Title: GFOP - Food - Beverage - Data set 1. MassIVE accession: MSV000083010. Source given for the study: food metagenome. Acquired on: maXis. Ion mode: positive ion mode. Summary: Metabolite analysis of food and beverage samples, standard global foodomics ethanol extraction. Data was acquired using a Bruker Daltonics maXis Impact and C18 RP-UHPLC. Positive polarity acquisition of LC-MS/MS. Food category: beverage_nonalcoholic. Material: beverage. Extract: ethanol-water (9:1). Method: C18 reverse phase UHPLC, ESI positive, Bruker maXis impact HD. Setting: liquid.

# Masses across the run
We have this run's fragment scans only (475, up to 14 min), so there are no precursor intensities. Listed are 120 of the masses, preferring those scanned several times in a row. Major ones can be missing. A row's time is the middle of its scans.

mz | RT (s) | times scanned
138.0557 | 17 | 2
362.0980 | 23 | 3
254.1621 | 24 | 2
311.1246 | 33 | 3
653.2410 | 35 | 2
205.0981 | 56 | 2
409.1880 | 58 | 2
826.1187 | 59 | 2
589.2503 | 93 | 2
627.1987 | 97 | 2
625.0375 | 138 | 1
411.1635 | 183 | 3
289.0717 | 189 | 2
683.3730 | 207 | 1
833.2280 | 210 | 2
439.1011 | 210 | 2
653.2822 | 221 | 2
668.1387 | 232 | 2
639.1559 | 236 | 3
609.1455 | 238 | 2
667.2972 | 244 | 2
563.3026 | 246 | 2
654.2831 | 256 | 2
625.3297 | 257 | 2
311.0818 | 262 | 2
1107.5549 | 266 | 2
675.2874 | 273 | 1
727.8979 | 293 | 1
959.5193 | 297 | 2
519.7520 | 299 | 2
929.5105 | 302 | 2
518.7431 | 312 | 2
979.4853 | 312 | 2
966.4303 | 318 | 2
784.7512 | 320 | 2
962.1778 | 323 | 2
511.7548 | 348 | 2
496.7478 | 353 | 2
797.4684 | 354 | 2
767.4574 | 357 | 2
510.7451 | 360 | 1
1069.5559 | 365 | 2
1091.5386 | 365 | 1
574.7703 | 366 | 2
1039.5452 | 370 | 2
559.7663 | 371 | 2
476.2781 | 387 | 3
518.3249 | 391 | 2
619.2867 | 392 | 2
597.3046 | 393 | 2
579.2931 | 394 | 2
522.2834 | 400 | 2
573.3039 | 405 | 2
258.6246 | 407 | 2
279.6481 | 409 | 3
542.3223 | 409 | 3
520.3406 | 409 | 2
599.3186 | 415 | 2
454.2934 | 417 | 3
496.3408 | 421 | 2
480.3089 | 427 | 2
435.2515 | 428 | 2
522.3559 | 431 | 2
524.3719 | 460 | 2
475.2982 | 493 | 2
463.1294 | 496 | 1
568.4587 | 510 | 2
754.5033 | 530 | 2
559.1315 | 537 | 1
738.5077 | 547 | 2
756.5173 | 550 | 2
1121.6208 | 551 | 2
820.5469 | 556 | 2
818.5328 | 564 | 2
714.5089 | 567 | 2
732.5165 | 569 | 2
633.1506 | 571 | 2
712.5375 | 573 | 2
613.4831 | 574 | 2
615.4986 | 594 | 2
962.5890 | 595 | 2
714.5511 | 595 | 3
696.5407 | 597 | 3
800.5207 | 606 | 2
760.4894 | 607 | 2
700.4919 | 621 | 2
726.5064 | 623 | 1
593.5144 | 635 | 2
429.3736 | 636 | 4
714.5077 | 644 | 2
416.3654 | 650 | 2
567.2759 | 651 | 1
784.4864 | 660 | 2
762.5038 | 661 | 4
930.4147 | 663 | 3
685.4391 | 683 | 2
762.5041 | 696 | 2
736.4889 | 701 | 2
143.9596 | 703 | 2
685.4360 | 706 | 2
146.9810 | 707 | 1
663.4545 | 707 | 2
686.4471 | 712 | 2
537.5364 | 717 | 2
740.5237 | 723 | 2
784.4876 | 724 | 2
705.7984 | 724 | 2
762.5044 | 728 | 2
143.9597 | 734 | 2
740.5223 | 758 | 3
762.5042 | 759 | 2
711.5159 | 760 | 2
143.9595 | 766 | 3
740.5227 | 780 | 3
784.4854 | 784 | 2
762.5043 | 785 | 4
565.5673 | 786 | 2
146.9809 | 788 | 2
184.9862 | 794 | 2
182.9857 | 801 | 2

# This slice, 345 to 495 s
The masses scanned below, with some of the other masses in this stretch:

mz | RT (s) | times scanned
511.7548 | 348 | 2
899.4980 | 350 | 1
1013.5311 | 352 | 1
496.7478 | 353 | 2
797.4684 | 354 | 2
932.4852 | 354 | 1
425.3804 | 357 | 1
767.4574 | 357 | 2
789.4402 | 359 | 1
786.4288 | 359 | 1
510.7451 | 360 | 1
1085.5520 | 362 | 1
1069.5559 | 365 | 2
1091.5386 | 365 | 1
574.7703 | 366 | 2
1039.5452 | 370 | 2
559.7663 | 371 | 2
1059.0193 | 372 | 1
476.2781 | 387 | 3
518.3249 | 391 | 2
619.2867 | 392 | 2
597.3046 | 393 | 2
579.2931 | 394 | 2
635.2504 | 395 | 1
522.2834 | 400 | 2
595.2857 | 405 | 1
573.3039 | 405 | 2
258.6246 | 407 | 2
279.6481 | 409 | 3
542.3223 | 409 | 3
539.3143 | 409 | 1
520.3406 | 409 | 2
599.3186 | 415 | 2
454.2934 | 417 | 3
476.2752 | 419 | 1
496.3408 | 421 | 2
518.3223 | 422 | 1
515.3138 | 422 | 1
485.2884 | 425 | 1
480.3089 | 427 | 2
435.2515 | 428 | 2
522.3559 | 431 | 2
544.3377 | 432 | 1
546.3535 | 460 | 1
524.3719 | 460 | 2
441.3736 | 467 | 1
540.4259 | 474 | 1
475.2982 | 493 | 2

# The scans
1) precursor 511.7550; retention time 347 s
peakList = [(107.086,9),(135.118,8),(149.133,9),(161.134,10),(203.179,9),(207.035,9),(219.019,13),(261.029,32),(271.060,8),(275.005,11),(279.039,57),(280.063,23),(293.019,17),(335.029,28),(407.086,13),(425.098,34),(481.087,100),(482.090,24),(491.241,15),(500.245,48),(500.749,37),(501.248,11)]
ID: Low-mass fragments fit 161.134 C12H17+, 149.133 C11H17+, 135.118 C10H15+, 107.086 C8H11+. Formula: undetermined. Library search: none.

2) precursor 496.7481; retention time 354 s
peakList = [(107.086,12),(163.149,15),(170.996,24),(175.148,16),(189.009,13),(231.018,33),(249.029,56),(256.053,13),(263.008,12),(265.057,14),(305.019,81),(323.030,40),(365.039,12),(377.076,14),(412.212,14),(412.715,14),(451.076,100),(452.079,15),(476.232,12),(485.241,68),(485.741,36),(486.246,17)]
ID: Low-mass fragments fit 163.149 C12H19+, 107.086 C8H11+. Formula: undetermined. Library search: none.

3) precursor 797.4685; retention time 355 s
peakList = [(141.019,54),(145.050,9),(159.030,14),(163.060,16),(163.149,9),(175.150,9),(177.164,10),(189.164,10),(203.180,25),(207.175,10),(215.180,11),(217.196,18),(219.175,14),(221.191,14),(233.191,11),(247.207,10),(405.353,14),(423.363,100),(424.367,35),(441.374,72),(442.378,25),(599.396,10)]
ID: [M+H]+ of C42H68O14; a weak lead is Soyasaponin III, CC1(C)CC(O)C2(C)CCC3(C)C(=CCC4C5(C)CCC(OC6OC(C(=O)O)C(O)C(O)C6OC6OC(CO)C(O)C(O)C6O)C(C)(CO)C5CCC43C)C2C1 or something close to it.
Fragment ions:
- 141.019 = C6H5O4+
- 145.050 = C6H9O4+
- 159.030 = C6H7O5+
- 163.060 = C6H11O5+
- 163.149 = C12H19+
- 175.150 = C13H19+
- 177.164 = C13H21+
- 203.180 = C15H23+
- 207.175 = C14H23O+
- 215.180 = C16H23+
- 217.196 = C16H25+
- 219.175 = C15H23O+
- 221.191 = C15H25O+
- 233.191 = C16H25O+
- 247.207 = C17H27O+
- 405.353 = C30H45+
- 423.363 = C30H47O+
- 441.374 = C30H49O2+
- 599.396 = C36H55O7+

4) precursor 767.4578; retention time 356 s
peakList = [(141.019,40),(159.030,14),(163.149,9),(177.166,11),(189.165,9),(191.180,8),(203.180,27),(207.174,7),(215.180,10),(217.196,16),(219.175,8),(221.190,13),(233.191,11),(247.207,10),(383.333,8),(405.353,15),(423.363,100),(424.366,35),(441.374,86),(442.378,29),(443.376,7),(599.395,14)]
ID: Likely Soyasaponin IV, CC1(C)CC(O)C2(C)CCC3(C)C(=CCC4C5(C)CCC(OC6OC(C(=O)O)C(O)C(O)C6OC6OCC(O)C(O)C6O)C(C)(CO)C5CCC43C)C2C1 or a close isomer (C41H66O13, [M+H]+).
Fragment ions:
- 141.019 = C6H5O4+
- 159.030 = C6H7O5+
- 163.149 = C12H19+
- 177.166 = C13H21+
- 189.165 = C14H21+
- 191.180 = C14H23+
- 203.180 = C15H23+
- 215.180 = C16H23+
- 217.196 = C16H25+
- 219.175 = C15H23O+
- 233.191 = C16H25O+
- 247.207 = C17H27O+
- 383.333 = C27H43O+
- 405.353 = C30H45+
- 423.363 = C30H47O+
- 441.374 = C30H49O2+
- 599.395 = C36H55O7+
Chance of each structure for C41H66O13 [M+H]+:
- Soyasaponin IV, CC1(C)CC(O)C2(C)CCC3(C)C(=CCC4C5(C)CCC(OC6OC(C(=O)O)C(O)C(O)C6OC6OCC(O)C(O)C6O)C(C)(CO)C5CCC43C)C2C1 (31%)
- CC1(C)CC(O)C2(C)CCC3(C)C(=CCC4C5(C)CCC(OC6OC(C(=O)O)C(O)C(O)C6OC6OC(CO)C(O)C6O)C(C)(CO)C5CCC43C)C2C1 (5%)
- not listed (64%)

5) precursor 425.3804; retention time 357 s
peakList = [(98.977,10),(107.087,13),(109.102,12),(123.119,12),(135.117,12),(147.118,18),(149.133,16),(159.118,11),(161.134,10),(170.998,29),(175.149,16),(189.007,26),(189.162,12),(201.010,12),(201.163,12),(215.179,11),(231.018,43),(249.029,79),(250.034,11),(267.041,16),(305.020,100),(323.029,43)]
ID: Low-mass fragments fit 161.134 C12H17+, 159.118 C12H15+, 149.133 C11H17+, 147.118 C11H15+, 135.117 C10H15+, 109.102 C8H13+. Formula: undetermined. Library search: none.

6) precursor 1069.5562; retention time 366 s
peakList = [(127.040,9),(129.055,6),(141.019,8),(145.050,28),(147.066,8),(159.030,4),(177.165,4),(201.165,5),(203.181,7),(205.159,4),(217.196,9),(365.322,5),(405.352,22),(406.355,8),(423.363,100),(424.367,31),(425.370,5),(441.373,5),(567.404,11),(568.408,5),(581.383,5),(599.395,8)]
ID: Likely Soyasaponin bg, CC1=C(O)C(=O)CC(OC2CC(C)(C)CC3C4=CCC5C6(C)CCC(OC7OC(C(=O)O)C(O)C(O)C7OC7OC(CO)C(O)C(O)C7OC7OC(C)C(O)C(O)C7O)C(C)(CO)C6CCC5(C)C4(C)CCC23C)O1 or a close isomer (C54H84O21, [M+H]+).
Fragment ions:
- 127.040 = C6H7O3+
- 129.055 = C6H9O3+
- 141.019 = C6H5O4+
- 145.050 = C6H9O4+
- 147.066 = C6H11O4+
- 159.030 = C6H7O5+
- 201.165 = C15H21+
- 203.181 = C15H23+
- 205.159 = C14H21O+
- 217.196 = C16H25+
- 365.322 = C27H41+
- 405.352 = C30H45+
- 423.363 = C30H47O+
- 441.373 = C30H49O2+
- 599.395 = C36H55O7+

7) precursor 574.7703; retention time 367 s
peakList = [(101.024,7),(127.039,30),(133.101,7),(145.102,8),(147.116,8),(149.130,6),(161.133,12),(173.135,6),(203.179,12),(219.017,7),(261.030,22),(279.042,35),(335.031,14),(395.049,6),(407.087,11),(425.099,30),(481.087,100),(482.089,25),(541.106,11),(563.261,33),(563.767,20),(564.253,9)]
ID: Low-mass fragments fit 161.133 C12H17+, 145.102 C11H13+, 101.024 C4H5O3+. Formula: undetermined. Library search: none.

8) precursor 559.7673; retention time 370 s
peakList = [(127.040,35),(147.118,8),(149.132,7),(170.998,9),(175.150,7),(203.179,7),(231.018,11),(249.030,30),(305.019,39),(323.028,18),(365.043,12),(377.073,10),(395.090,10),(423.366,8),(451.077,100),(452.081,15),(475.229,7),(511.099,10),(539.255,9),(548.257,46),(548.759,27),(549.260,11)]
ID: Low-mass fragments fit 147.118 C11H15+, 127.040 C6H7O3+. Formula: undetermined. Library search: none.

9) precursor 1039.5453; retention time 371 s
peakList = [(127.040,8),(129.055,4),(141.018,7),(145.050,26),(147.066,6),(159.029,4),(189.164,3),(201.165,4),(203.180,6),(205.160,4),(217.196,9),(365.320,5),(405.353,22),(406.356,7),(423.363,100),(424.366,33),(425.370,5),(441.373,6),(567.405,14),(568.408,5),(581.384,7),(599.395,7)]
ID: Likely 3-Rha(1-2)Ara(1-2)GluA-22-DDMP Soyasaponenol B (NMR), CC1=C(O)C(=O)CC(OC2CC(C)(C)CC3C4=CCC5C6(C)CCC(OC7OC(C(=O)O)C(O)C(O)C7OC7OCC(O)C(O)C7OC7OC(C)C(O)C(O)C7O)C(C)(CO)C6CCC5(C)C4(C)CCC23C)O1 or a close isomer (C53H82O20, [M+H]+).
Fragment ions:
- 127.040 = C6H7O3+
- 141.018 = C6H5O4+
- 145.050 = C6H9O4+
- 147.066 = C6H11O4+
- 201.165 = C15H21+
- 203.180 = C15H23+
- 217.196 = C16H25+
- 405.353 = C30H45+
- 423.363 = C30H47O+
- 441.373 = C30H49O2+
- 581.384 = C36H53O6+
- 599.395 = C36H55O7+

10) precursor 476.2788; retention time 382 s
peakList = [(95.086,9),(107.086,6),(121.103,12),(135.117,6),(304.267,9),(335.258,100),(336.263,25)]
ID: Level 3: LPE 18:3 | C23H42NO7P | [M+H]+.
Fragment ions:
- 95.086 = C7H11+
- 107.086 = C8H11+
- 121.103 = C9H13+
- 135.117 = C10H15+
- 335.258 = C21H35O3+

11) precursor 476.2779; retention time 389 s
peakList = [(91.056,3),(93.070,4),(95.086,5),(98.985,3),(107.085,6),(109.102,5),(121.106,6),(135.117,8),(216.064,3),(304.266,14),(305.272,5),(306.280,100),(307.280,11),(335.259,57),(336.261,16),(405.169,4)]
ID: Fragments are those of a lysophosphatidylethanolamine. Mass fits LPE 18:3, C23H42NO7P, as [M+H]+.
Fragment ions:
- 93.070 = C7H9+
- 95.086 = C7H11+
- 109.102 = C8H13+
- 135.117 = C10H15+
- 304.266 = C20H34NO+
- 306.280 = C20H36NO+
- 335.259 = C21H35O3+

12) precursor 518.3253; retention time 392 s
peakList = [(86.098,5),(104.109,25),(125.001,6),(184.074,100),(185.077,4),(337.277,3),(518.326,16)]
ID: lysophosphatidylcholine; LPC 18:3; C26H48NO7P; [M+H]+. Double-bond position and branching are not determined.
Fragment ions:
- 86.098 = C5H12N+
- 125.001 = C2H6O4P+
- 184.074 = C5H15NO4P+
- 518.326 = precursor

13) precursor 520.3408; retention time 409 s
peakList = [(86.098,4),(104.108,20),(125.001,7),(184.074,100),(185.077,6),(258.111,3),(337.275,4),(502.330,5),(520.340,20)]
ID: Level 3: LPC 18:2 | C26H50NO7P | [M+H]+.
Fragment ions:
- 104.108 = C5H14NO+
- 125.001 = C2H6O4P+
- 184.074 = C5H15NO4P+
- 502.330 = C26H49NO6P+ (loss of H2O)
- 520.340 = precursor

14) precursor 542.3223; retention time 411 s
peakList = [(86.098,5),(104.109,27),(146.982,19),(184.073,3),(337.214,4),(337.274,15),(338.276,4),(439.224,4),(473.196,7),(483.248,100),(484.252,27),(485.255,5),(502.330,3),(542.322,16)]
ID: Appears at about the same time as scan 13, and the two masses fit one molecule, C26H50NO7P, as [M+H]+ there and [M+Na]+ here. So this ion is probably C26H50NNaO7P+.
Fragment ions:
- 146.982 = C2H5NaO4P+
- 483.248 = C23H41NaO7P+ (loss of C3H9N)
- 542.322 = precursor

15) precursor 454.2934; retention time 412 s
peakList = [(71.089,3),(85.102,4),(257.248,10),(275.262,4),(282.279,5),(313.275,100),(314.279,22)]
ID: Lipid: LPE 16:0 (C21H44NO7P, [M+H]+).
Fragment ions:
- 257.248 = C16H33O2+
- 282.279 = C18H36NO+
- 313.275 = C19H37O3+

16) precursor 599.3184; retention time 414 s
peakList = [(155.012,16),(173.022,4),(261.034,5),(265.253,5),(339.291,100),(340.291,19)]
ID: Ion C27H52O12P+, likely [M+H]+ of C27H51O12P; structure open.
Fragment ions:
- 155.012 = C3H8O5P+
- 173.022 = C3H10O6P+
- 265.253 = C18H33O+
- 339.291 = C21H39O3+

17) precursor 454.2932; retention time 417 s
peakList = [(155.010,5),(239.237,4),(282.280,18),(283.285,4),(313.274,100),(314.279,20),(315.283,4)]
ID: Level 3: LPE 16:0 | C21H44NO7P | [M+H]+.
Fragment ions:
- 239.237 = C16H31O+
- 282.280 = C18H36NO+
- 313.274 = C19H37O3+

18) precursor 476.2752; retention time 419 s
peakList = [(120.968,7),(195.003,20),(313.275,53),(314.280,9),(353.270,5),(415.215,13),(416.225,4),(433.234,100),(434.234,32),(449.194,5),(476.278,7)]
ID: Comes out with scan 15, and the two masses fit one molecule, C21H44NO7P, as [M+H]+ there and [M+Na]+ here. LPE 16:0, C21H44NO7P, [M+Na]+ (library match).
Fragment ions:
- 120.968 = C2H2O4P+
- 313.275 = C19H37O3+
- 433.234 = C19H39NaO7P+ (loss of C2H5N)
- 476.278 = precursor

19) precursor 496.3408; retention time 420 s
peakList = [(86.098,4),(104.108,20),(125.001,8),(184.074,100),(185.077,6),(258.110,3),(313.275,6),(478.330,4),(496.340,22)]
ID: Lipid: LPC 16:0 (C24H50NO7P, [M+H]+). Branching and the place of the chain on the backbone are not determined.
Fragment ions:
- 104.108 = C5H14NO+
- 125.001 = C2H6O4P+
- 184.074 = C5H15NO4P+
- 313.275 = C19H37O3+
- 478.330 = C24H49NO6P+ (loss of H2O)
- 496.340 = precursor

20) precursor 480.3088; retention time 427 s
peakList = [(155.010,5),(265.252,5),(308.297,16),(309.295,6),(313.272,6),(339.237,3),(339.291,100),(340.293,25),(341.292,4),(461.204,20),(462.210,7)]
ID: lysophosphatidylethanolamine; LPE 18:1; C23H46NO7P; [M+H]+.
Fragment ions:
- 155.010 = C3H8O5P+
- 308.297 = C20H38NO+
- 339.291 = C21H39O3+

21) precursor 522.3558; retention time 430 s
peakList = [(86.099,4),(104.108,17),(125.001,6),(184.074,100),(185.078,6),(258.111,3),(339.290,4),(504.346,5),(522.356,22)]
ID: LPC 18:1, C26H52NO7P, [M+H]+; lysophosphatidylcholine by its class-specific fragments.
Fragment ions:
- 104.108 = C5H14NO+
- 125.001 = C2H6O4P+
- 184.074 = C5H15NO4P+
- 504.346 = C26H51NO6P+ (loss of H2O)
- 522.356 = precursor

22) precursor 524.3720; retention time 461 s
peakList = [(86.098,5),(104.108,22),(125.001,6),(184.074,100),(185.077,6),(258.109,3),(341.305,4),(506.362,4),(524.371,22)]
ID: [M+H]+ of LPC 18:0, C26H54NO7P (rule-based lipid annotation).
Fragment ions:
- 86.098 = C5H12N+
- 104.108 = C5H14NO+
- 125.001 = C2H6O4P+
- 184.074 = C5H15NO4P+
- 506.362 = C26H53NO6P+ (loss of H2O)
- 524.371 = precursor

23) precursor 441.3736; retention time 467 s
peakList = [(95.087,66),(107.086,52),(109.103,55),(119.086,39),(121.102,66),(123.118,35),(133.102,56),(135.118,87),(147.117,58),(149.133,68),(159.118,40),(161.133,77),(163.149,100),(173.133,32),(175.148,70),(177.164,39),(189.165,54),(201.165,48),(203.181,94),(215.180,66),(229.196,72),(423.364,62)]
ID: Level 2: Soyaspongenol C | C30H48O2 | [M+H]+ | CC1(CO)C(O)CCC2(C)C1CCC1(C)C2CC=C2C3CC(C)(C)C=CC3(C)CCC21C.
Fragment ions:
- 107.086 = C8H11+
- 109.103 = C8H13+
- 119.086 = C9H11+
- 121.102 = C9H13+
- 123.118 = C9H15+
- 133.102 = C10H13+
- 135.118 = C10H15+
- 147.117 = C11H15+
- 149.133 = C11H17+
- 159.118 = C12H15+
- 161.133 = C12H17+
- 163.149 = C12H19+
- 173.133 = C13H17+
- 175.148 = C13H19+
- 177.164 = C13H21+
- 189.165 = C14H21+
- 201.165 = C15H21+
- 203.181 = C15H23+
- 215.180 = C16H23+
- 229.196 = C17H25+
- 423.364 = C30H47O+ (loss of H2O)

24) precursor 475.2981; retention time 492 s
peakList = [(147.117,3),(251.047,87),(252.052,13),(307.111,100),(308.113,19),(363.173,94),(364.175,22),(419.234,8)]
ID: Ion C28H44O4P+, likely [M+H]+ of C28H43O4P; structure open.
Fragment ions:
- 251.047 = C12H12O4P+
- 307.111 = C16H20O4P+
- 363.173 = C20H28O4P+

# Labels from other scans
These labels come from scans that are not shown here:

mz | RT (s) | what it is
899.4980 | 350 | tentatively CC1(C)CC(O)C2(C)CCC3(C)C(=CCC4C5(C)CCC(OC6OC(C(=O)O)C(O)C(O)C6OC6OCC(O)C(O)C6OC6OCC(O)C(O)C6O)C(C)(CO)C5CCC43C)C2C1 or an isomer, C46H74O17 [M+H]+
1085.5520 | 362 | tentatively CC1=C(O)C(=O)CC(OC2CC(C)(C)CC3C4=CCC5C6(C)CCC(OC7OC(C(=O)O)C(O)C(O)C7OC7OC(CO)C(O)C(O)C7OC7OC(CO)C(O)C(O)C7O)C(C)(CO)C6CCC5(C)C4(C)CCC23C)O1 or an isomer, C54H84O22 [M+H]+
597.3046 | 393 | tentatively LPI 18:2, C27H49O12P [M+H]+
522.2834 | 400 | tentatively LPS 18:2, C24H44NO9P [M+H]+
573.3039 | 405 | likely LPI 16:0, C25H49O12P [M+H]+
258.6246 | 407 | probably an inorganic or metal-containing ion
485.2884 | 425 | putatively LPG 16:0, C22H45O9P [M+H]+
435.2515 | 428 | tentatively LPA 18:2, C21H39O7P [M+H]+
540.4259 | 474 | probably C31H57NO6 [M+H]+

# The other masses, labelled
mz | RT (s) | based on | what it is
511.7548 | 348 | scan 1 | no label
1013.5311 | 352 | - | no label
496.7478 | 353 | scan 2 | no label
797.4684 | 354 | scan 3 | tentatively Soyasaponin III or an isomer, C42H68O14 [M+H]+
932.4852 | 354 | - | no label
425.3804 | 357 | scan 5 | no label
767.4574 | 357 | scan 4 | likely Soyasaponin IV or an isomer, C41H66O13 [M+H]+
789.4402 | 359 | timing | probably [M+Na]+ of the molecule that gives 767.4574 (likely Soyasaponin IV or an isomer)
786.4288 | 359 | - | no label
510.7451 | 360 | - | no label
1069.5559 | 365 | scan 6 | likely Soyasaponin bg or an isomer, C54H84O21 [M+H]+
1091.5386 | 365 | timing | probably [M+Na]+ of the molecule that gives 1069.5559 (likely Soyasaponin bg or an isomer)
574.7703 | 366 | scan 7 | no label
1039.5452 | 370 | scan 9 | likely 3-Rha(1-2)Ara(1-2)GluA-22-DDMP Soyasaponenol B (NMR) or an isomer, C53H82O20 [M+H]+
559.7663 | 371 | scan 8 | no label
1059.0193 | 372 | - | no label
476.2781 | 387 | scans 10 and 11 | LPE 18:3, C23H42NO7P [M+H]+
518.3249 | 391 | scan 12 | LPC 18:3, C26H48NO7P [M+H]+
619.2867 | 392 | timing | probably [M+Na]+ of the molecule that gives 597.3046 (tentatively LPI 18:2)
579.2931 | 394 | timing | probably [M+H-H2O]+ of the molecule that gives 597.3046 (tentatively LPI 18:2)
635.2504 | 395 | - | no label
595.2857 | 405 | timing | probably [M+Na]+ of the molecule that gives 573.3039 (likely LPI 16:0)
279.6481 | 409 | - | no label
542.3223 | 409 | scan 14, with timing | probably [M+Na]+ of the molecule that gives 520.3406 (LPC 18:2)
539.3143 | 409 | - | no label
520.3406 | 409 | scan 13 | LPC 18:2, C26H50NO7P [M+H]+
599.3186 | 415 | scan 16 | probably C27H51O12P [M+H]+
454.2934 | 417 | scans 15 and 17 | LPE 16:0, C21H44NO7P [M+H]+
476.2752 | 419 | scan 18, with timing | probably [M+Na]+ of the molecule that gives 454.2934 (LPE 16:0)
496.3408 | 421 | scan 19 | LPC 16:0, C24H50NO7P [M+H]+
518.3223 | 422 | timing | probably [M+Na]+ of the molecule that gives 496.3408 (LPC 16:0)
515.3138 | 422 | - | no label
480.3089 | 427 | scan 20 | LPE 18:1, C23H46NO7P [M+H]+
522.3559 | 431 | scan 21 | LPC 18:1, C26H52NO7P [M+H]+
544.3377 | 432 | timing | probably [M+Na]+ of the molecule that gives 522.3559 (LPC 18:1)
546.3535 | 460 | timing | probably [M+Na]+ of the molecule that gives 524.3719 (LPC 18:0)
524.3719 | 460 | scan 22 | LPC 18:0, C26H54NO7P [M+H]+
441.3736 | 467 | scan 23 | putatively Soyaspongenol C, C30H48O2 [M+H]+
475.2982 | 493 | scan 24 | probably C28H43O4P [M+H]+

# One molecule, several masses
- At 357 s, 2 masses probably come from one molecule, likely Soyasaponin IV or an isomer (C41H66O13): 767.4574 [M+H]+ and 789.4402 [M+Na]+.
- At 365 s, 2 masses probably come from one molecule, likely Soyasaponin bg or an isomer (C54H84O21): 1069.5559 [M+H]+ and 1091.5386 [M+Na]+.
- At 393 s, 3 masses probably come from one molecule, tentatively LPI 18:2 (C27H49O12P): 597.3046 [M+H]+, 619.2867 [M+Na]+ and 579.2931 [M+H-H2O]+.
- At 405 s, 2 masses probably come from one molecule, likely LPI 16:0 (C25H49O12P): 573.3039 [M+H]+ and 595.2857 [M+Na]+.
- At 409 s, 2 masses probably come from one molecule, LPC 18:2 (C26H50NO7P): 520.3406 [M+H]+ and 542.3223 [M+Na]+.
- At 417 s, 2 masses probably come from one molecule, LPE 16:0 (C21H44NO7P): 454.2934 [M+H]+ and 476.2752 [M+Na]+.
- At 421 s, 2 masses probably come from one molecule, LPC 16:0 (C24H50NO7P): 496.3408 [M+H]+ and 518.3223 [M+Na]+.
- At 431 s, 2 masses probably come from one molecule, LPC 18:1 (C26H52NO7P): 522.3559 [M+H]+ and 544.3377 [M+Na]+.
- At 460 s, 2 masses probably come from one molecule, LPC 18:0 (C26H54NO7P): 524.3719 [M+H]+ and 546.3535 [M+Na]+.